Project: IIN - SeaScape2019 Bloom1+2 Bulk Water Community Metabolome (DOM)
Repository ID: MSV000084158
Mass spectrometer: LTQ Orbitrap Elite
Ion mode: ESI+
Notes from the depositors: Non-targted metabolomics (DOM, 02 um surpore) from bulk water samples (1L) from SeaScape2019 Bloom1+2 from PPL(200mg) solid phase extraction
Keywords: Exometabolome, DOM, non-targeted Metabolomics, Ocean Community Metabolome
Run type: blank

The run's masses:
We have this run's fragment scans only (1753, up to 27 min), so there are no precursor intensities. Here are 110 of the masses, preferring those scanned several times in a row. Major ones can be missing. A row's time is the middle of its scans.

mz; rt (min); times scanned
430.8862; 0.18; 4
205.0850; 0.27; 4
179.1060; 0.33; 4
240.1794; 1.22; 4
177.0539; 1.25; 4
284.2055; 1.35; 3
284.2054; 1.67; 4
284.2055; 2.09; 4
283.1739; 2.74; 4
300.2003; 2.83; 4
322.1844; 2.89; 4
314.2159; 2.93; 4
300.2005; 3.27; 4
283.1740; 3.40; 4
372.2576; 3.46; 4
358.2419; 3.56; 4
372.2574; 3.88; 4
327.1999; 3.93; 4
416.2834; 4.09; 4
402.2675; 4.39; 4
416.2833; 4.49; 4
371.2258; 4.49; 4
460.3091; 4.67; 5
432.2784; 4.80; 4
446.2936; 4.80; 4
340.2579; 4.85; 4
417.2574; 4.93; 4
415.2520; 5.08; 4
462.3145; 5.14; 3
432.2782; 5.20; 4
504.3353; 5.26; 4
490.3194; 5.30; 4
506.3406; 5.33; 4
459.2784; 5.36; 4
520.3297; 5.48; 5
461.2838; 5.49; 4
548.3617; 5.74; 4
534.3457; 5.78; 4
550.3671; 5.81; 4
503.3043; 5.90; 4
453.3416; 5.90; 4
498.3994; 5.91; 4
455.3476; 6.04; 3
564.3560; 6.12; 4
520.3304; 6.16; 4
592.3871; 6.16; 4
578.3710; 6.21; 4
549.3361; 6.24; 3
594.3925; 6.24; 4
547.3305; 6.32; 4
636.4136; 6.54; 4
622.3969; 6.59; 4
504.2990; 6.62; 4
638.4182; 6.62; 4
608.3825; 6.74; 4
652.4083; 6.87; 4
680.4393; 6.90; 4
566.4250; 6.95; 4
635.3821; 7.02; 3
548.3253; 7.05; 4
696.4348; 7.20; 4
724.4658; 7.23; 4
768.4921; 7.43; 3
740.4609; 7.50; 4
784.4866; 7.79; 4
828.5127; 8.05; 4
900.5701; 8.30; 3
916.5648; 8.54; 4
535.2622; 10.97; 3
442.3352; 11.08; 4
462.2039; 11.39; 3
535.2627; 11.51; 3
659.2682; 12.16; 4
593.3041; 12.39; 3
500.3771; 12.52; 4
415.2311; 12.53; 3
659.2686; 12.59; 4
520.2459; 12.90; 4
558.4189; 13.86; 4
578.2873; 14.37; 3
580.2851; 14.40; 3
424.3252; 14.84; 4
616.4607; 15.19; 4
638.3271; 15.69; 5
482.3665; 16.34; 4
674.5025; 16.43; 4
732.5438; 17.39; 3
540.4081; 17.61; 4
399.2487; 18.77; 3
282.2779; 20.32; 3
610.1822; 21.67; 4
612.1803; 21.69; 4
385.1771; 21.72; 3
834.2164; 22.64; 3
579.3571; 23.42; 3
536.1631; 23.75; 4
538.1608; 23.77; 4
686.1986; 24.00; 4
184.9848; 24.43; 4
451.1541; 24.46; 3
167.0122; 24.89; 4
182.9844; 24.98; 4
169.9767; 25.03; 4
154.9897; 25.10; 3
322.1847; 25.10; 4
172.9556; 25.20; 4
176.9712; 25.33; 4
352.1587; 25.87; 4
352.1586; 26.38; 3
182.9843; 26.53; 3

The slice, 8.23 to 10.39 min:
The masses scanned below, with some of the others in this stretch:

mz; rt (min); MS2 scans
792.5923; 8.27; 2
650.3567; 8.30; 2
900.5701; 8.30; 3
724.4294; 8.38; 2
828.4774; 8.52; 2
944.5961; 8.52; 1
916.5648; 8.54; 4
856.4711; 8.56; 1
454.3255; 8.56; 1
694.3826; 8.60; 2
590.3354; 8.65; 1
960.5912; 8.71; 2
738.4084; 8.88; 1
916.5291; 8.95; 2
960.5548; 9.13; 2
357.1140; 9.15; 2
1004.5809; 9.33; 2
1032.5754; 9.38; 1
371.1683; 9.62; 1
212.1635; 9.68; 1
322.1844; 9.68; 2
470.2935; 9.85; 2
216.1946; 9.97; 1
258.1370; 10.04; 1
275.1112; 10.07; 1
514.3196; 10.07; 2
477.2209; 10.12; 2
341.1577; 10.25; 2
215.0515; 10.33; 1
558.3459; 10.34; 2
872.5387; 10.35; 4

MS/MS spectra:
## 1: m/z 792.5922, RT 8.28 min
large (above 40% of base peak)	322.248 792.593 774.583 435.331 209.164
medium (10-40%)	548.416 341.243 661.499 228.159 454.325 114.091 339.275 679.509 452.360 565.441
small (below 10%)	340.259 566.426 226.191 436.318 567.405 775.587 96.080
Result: Mass differences fit H2O to 774.583. Small ions: 114.091 C6H12NO+, 96.080 C6H10N+. Formula: undetermined. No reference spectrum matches.

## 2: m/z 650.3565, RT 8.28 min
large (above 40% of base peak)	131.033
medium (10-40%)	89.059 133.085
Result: Tentatively COC(=O)COCCOCCOCCOCCOCCOCCOCCOCCOCCOCCOCCOCC(=O)O (C27H52O16, [M+NH4]+). A better scan would help confirm this.
Fragment ions: m/z 89.059 C4H9O2+ | m/z 131.033 C5H7O4+ | m/z 133.085 C6H13O3+
Structure candidates for C27H52O16 [M+NH4]+, most likely first: COC(=O)COCCOCCOCCOCCOCCOCCOCCOCCOCCOCCOCCOCC(=O)O, p=56% | none of these, p=44%

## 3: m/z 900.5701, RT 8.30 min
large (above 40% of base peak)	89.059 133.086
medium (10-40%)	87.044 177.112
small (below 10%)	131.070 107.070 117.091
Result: Ion formula probably C40H86NO20+.
Fragment ions: m/z 87.044 C4H7O2+ | m/z 89.059 C4H9O2+ | m/z 107.070 C4H11O3+ | m/z 117.091 C6H13O2+ | m/z 131.070 C6H11O3+ | m/z 133.086 C6H13O3+ | m/z 177.112 C8H17O4+

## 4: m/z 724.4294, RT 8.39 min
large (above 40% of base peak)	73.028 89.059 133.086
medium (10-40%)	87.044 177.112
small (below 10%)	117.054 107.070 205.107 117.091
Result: C31H66NO17+; most likely C31H62O17 as [M+NH4]+. No structure assigned.
Fragment ions: m/z 73.028 C3H5O2+ | m/z 87.044 C4H7O2+ | m/z 89.059 C4H9O2+ | m/z 107.070 C4H11O3+ | m/z 117.054 C5H9O3+ | m/z 117.091 C6H13O2+ | m/z 133.086 C6H13O3+ | m/z 177.112 C8H17O4+ | m/z 205.107 C9H17O5+
Structure candidates for C31H62O17 [M+NH4]+, most likely first: O=C(O)CCOCCOCCOCCOCCOCCOCCOCCOCCOCCOCCOCCOCCOCCOCCO, p=15% | O=COCCOCCOCCOCCOCCOCCOCCOCCOCCOCCOCCOCCOCCOCCOCCO (in silico), p=10% | COC(=O)COCCOCCOCCOCCOCCOCCOCCOCCOCCOCCOCCOCCOCCOCCO, p=8% | none of these, p=67%

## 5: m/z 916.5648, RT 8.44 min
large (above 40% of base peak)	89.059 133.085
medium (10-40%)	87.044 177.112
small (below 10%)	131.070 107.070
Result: Likely OCCOCCOCCOCCOCCOCCOCCOCCOCCOCCOCCOCCOCCOCCOCCOCCOCCOCCOCCOCCO (C40H82O21, [M+NH4]+).
Fragment ions: m/z 87.044 C4H7O2+ | m/z 89.059 C4H9O2+ (piece *CCOCCO) | m/z 107.070 C4H11O3+ (piece *OCCOCCO) | m/z 131.070 C6H11O3+ | m/z 133.085 C6H13O3+ (piece *CCOCCOCCO) | m/z 177.112 C8H17O4+ (piece *CCOCCOCCOCCO)
Structure candidates for C40H82O21 [M+NH4]+, most likely first: OCCOCCOCCOCCOCCOCCOCCOCCOCCOCCOCCOCCOCCOCCOCCOCCOCCOCCOCCOCCO, p=77% | none of these, p=23%

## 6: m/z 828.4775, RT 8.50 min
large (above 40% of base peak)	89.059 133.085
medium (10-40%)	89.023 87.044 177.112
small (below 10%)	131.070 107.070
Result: Small ions: 133.085 C6H13O3+, 131.070 C6H11O3+, 107.070 C4H11O3+, 89.059 C4H9O2+, 89.023 C3H5O3+, 87.044 C4H7O2+. Often a marker: 133.085 (polyethylene glycol unit), 89.059 (polyethylene glycol unit); isomers are possible. Formula: undetermined. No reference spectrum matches.

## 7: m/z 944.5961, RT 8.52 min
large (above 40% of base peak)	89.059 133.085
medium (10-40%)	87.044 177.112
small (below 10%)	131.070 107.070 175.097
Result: Ion formula probably C42H90NO21+.
Fragment ions: m/z 87.044 C4H7O2+ | m/z 89.059 C4H9O2+ | m/z 107.070 C4H11O3+ | m/z 131.070 C6H11O3+ | m/z 133.085 C6H13O3+ | m/z 175.097 C8H15O4+ | m/z 177.112 C8H17O4+

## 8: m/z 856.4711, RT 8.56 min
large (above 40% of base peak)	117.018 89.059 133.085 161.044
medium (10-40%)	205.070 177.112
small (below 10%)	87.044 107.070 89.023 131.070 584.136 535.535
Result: Small ions: 161.044 C6H9O5+, 133.085 C6H13O3+, 107.070 C4H11O3+, 89.059 C4H9O2+, 89.023 C3H5O3+, 87.044 C4H7O2+. Often a marker: 133.085 (polyethylene glycol unit), 89.059 (polyethylene glycol unit); isomers are possible. Formula: undetermined. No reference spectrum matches.

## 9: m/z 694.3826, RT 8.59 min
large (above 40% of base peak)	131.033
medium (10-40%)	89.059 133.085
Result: Small ions: 133.085 C6H13O3+, 131.033 C5H7O4+, 89.059 C4H9O2+. Often a marker: 133.085 (polyethylene glycol unit), 89.059 (polyethylene glycol unit); isomers are possible. Formula: undetermined. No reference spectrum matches.

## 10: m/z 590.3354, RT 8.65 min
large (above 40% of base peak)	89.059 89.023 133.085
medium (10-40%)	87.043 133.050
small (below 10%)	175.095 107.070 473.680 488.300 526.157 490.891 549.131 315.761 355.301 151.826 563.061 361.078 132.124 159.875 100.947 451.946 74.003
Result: Small ions: 133.085 C6H13O3+, 133.050 C5H9O4+, 107.070 C4H11O3+, 89.059 C4H9O2+, 89.023 C3H5O3+, 87.043 C4H7O2+. Often a marker: 133.085 (polyethylene glycol unit), 89.059 (polyethylene glycol unit); isomers are possible. Formula: undetermined. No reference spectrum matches.

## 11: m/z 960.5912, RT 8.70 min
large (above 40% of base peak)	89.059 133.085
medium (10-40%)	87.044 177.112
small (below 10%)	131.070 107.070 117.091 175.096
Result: Likely OCCOCCOCCOCCOCCOCCOCCOCCOCCOCCOCCOCCOCCOCCOCCOCCOCCOCCOCCOCCOCCO (C42H86O22, [M+NH4]+). Likely class: Organooxygen compounds.
Fragment ions: m/z 87.044 C4H7O2+ | m/z 89.059 C4H9O2+ (piece *CCOCCO) | m/z 107.070 C4H11O3+ (piece *OCCOCCO) | m/z 117.091 C6H13O2+ | m/z 131.070 C6H11O3+ | m/z 133.085 C6H13O3+ (piece *CCOCCOCCO) | m/z 175.096 C8H15O4+ | m/z 177.112 C8H17O4+ (piece *CCOCCOCCOCCO)
Structure candidates for C42H86O22 [M+NH4]+, most likely first: OCCOCCOCCOCCOCCOCCOCCOCCOCCOCCOCCOCCOCCOCCOCCOCCOCCOCCOCCOCCOCCO, p=77% | none of these, p=23%

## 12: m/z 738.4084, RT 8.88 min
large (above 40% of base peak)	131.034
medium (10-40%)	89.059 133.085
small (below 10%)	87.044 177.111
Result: Small ions: 133.085 C6H13O3+, 131.034 C5H7O4+, 89.059 C4H9O2+, 87.044 C4H7O2+. Often a marker: 133.085 (polyethylene glycol unit), 89.059 (polyethylene glycol unit); isomers are possible. Formula: undetermined. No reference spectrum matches.

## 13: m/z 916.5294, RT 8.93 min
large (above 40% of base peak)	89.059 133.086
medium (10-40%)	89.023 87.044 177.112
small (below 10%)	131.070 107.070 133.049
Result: Small ions: 133.086 C6H13O3+, 131.070 C6H11O3+, 107.070 C4H11O3+, 89.059 C4H9O2+, 89.023 C3H5O3+, 87.044 C4H7O2+. Often a marker: 133.086 (polyethylene glycol unit), 89.059 (polyethylene glycol unit); isomers are possible. Formula: undetermined. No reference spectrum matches.

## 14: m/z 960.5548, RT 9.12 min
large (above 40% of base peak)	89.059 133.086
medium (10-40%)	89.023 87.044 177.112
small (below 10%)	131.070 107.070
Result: Small ions: 133.086 C6H13O3+, 131.070 C6H11O3+, 89.059 C4H9O2+, 89.023 C3H5O3+, 87.044 C4H7O2+. Often a marker: 133.086 (polyethylene glycol unit), 89.059 (polyethylene glycol unit); isomers are possible. Formula: undetermined. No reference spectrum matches.

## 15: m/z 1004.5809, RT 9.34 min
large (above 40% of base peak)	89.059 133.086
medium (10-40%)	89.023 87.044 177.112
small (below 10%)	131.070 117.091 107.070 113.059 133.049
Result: Small ions: 133.086 C6H13O3+, 131.070 C6H11O3+, 117.091 C6H13O2+, 113.059 C6H9O2+, 107.070 C4H11O3+, 89.059 C4H9O2+, 89.023 C3H5O3+, 87.044 C4H7O2+. Often a marker: 133.086 (polyethylene glycol unit), 89.059 (polyethylene glycol unit); isomers are possible. Formula: undetermined. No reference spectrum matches.

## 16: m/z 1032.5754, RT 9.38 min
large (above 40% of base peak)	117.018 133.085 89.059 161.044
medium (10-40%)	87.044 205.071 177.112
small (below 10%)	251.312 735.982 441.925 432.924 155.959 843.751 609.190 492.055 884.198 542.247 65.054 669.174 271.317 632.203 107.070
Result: Small ions: 161.044 C6H9O5+, 133.085 C6H13O3+, 117.018 C4H5O4+, 107.070 C4H11O3+, 89.059 C4H9O2+, 87.044 C4H7O2+. Often a marker: 133.085 (polyethylene glycol unit), 89.059 (polyethylene glycol unit); isomers are possible. Formula: undetermined. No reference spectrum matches.

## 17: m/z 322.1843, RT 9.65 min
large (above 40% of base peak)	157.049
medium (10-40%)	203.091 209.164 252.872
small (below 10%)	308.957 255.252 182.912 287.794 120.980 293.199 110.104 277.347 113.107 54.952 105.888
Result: C14H28NO7+; most likely C14H24O7 as [M+NH4]+. No structure assigned. A better scan would help confirm this.
Fragment ions: m/z 157.049 C7H9O4+ | m/z 203.091 C9H15O5+

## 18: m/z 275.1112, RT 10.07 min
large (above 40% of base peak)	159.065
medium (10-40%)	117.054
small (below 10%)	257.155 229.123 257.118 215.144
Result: Ion formula probably C12H19O7+.
Fragment ions: m/z 117.054 C5H9O3+ | m/z 159.065 C7H11O4+
Structure candidates for C12H18O7 [M+H]+, most likely first: 2,3-diacetyloxypropyl 4-oxopentanoate, CC(=O)CCC(=O)OCC(COC(C)=O)OC(C)=O, p=9% | CC(=O)CCC(=O)OC(COC(C)=O)COC(C)=O (in silico), p=8% | none of these, p=83%

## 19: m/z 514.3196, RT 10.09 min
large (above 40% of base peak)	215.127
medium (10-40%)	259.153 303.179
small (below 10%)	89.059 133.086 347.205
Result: C23H48NO11+; most likely C23H44O11 as [M+NH4]+. No structure assigned.
Fragment ions: m/z 89.059 C4H9O2+ | m/z 133.086 C6H13O3+ | m/z 215.127 C11H19O4+ | m/z 259.153 C13H23O5+
Structure candidates for C23H44O11 [M+NH4]+, most likely first: O=C(O)CCCCCCCC(=O)OCCOCCOCCOCCOCCOCCOCCO (in silico), p=15% | O=C(CCCCCCCC(=O)OCCOCCOCCOCCO)OCCOCCOCCO (in silico), p=7% | none of these, p=78%

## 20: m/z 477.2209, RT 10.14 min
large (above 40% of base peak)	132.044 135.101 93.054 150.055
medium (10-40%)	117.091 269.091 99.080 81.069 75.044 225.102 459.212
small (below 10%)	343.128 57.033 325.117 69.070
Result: C24H33N2O8+; most likely C24H32N2O8 as [M+H]+. No structure assigned.
Fragment ions: m/z 57.033 C3H5O+ | m/z 69.070 C5H9+ | m/z 75.044 C3H7O2+ | m/z 81.069 C6H9+ | m/z 93.054 C3H9O3+ | m/z 99.080 C6H11O+ | m/z 117.091 C6H13O2+ | m/z 132.044 C8H6NO+ | m/z 135.101 C6H15O3+ | m/z 150.055 C8H8NO2+ | m/z 225.102 C14H13N2O+ | m/z 269.091 C15H13N2O3+ | m/z 343.128 C18H19N2O5+ | m/z 459.212 C24H31N2O7+

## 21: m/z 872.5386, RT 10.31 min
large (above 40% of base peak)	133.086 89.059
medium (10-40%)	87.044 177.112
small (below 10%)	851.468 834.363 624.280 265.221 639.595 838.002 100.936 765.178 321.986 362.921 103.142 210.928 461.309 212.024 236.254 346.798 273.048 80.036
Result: Small ions: 133.086 C6H13O3+, 89.059 C4H9O2+, 87.044 C4H7O2+. Often a marker: 133.086 (polyethylene glycol unit), 89.059 (polyethylene glycol unit); isomers are possible. Formula: undetermined. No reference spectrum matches.

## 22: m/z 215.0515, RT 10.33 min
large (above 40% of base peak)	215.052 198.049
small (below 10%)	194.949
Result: Ion formula probably C13H11OS+. This spectrum alone may not be enough to confirm it.
Fragment ions: m/z 198.049 C13H10S+• | m/z 215.052 C13H11OS+ (precursor)
Structure candidates for C13H10OS [M+H]+, most likely first: 9H-thioxanthene 10-oxide, O=S1c2ccccc2Cc2ccccc21, p=10% | 1-methyldibenzothiophene 5-oxide, Cc1cccc2c1-c1ccccc1S2=O, p=5% | 2-methyldibenzothiophene 5-oxide, Cc1ccc2c(c1)-c1ccccc1S2=O, p=4% | none of these, p=81%

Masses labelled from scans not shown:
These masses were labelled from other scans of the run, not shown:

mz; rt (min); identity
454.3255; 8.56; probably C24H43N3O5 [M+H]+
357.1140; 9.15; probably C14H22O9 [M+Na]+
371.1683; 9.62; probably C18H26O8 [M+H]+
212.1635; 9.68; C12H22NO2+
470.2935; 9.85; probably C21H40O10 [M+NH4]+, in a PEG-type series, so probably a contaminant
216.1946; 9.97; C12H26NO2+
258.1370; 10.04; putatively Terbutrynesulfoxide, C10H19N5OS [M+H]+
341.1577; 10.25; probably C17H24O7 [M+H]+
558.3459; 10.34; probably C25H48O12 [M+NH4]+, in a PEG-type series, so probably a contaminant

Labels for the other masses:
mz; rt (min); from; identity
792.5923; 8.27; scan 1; unknown
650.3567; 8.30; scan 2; tentatively COC(=O)COCCOCCOCCOCCOCCOCCOCCOCCOCCOCCOCCOCC(=O)O, C27H52O16 [M+NH4]+, usually a lab contaminant
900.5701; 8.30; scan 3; tentatively C40H86NO20+, in a PEG-type series, so probably a contaminant
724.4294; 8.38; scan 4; probably C31H62O17 [M+NH4]+, in a PEG-type series, so probably a contaminant
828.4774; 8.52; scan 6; unknown
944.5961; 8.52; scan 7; tentatively C42H90NO21+, in a PEG-type series, so probably a contaminant
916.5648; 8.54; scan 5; likely OCCOCCOCCOCCOCCOCCOCCOCCOCCOCCOCCOCCOCCOCCOCCOCCOCCOCCOCCOCCO, C40H82O21 [M+NH4]+, usually a lab contaminant
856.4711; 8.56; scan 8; unknown
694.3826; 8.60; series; likely a PEG-type polymer or detergent, one of a series with steps of C2H4O
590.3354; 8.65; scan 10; unknown
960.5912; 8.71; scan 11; likely OCCOCCOCCOCCOCCOCCOCCOCCOCCOCCOCCOCCOCCOCCOCCOCCOCCOCCOCCOCCOCCO, C42H86O22 [M+NH4]+, usually a lab contaminant
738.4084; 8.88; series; likely a PEG-type polymer or detergent, one of a series with steps of C2H4O
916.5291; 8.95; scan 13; unknown
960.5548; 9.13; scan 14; unknown
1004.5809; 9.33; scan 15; unknown
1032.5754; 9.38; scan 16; unknown
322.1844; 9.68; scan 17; probably C14H24O7 [M+NH4]+
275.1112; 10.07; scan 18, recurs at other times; tentatively C12H19O7+ (perhaps background, or a peak's tail)
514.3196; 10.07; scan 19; probably C23H44O11 [M+NH4]+, in a PEG-type series, so probably a contaminant
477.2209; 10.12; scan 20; probably C24H32N2O8 [M+H]+
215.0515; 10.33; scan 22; tentatively C13H11OS+
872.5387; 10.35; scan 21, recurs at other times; unknown (perhaps background, or a peak's tail)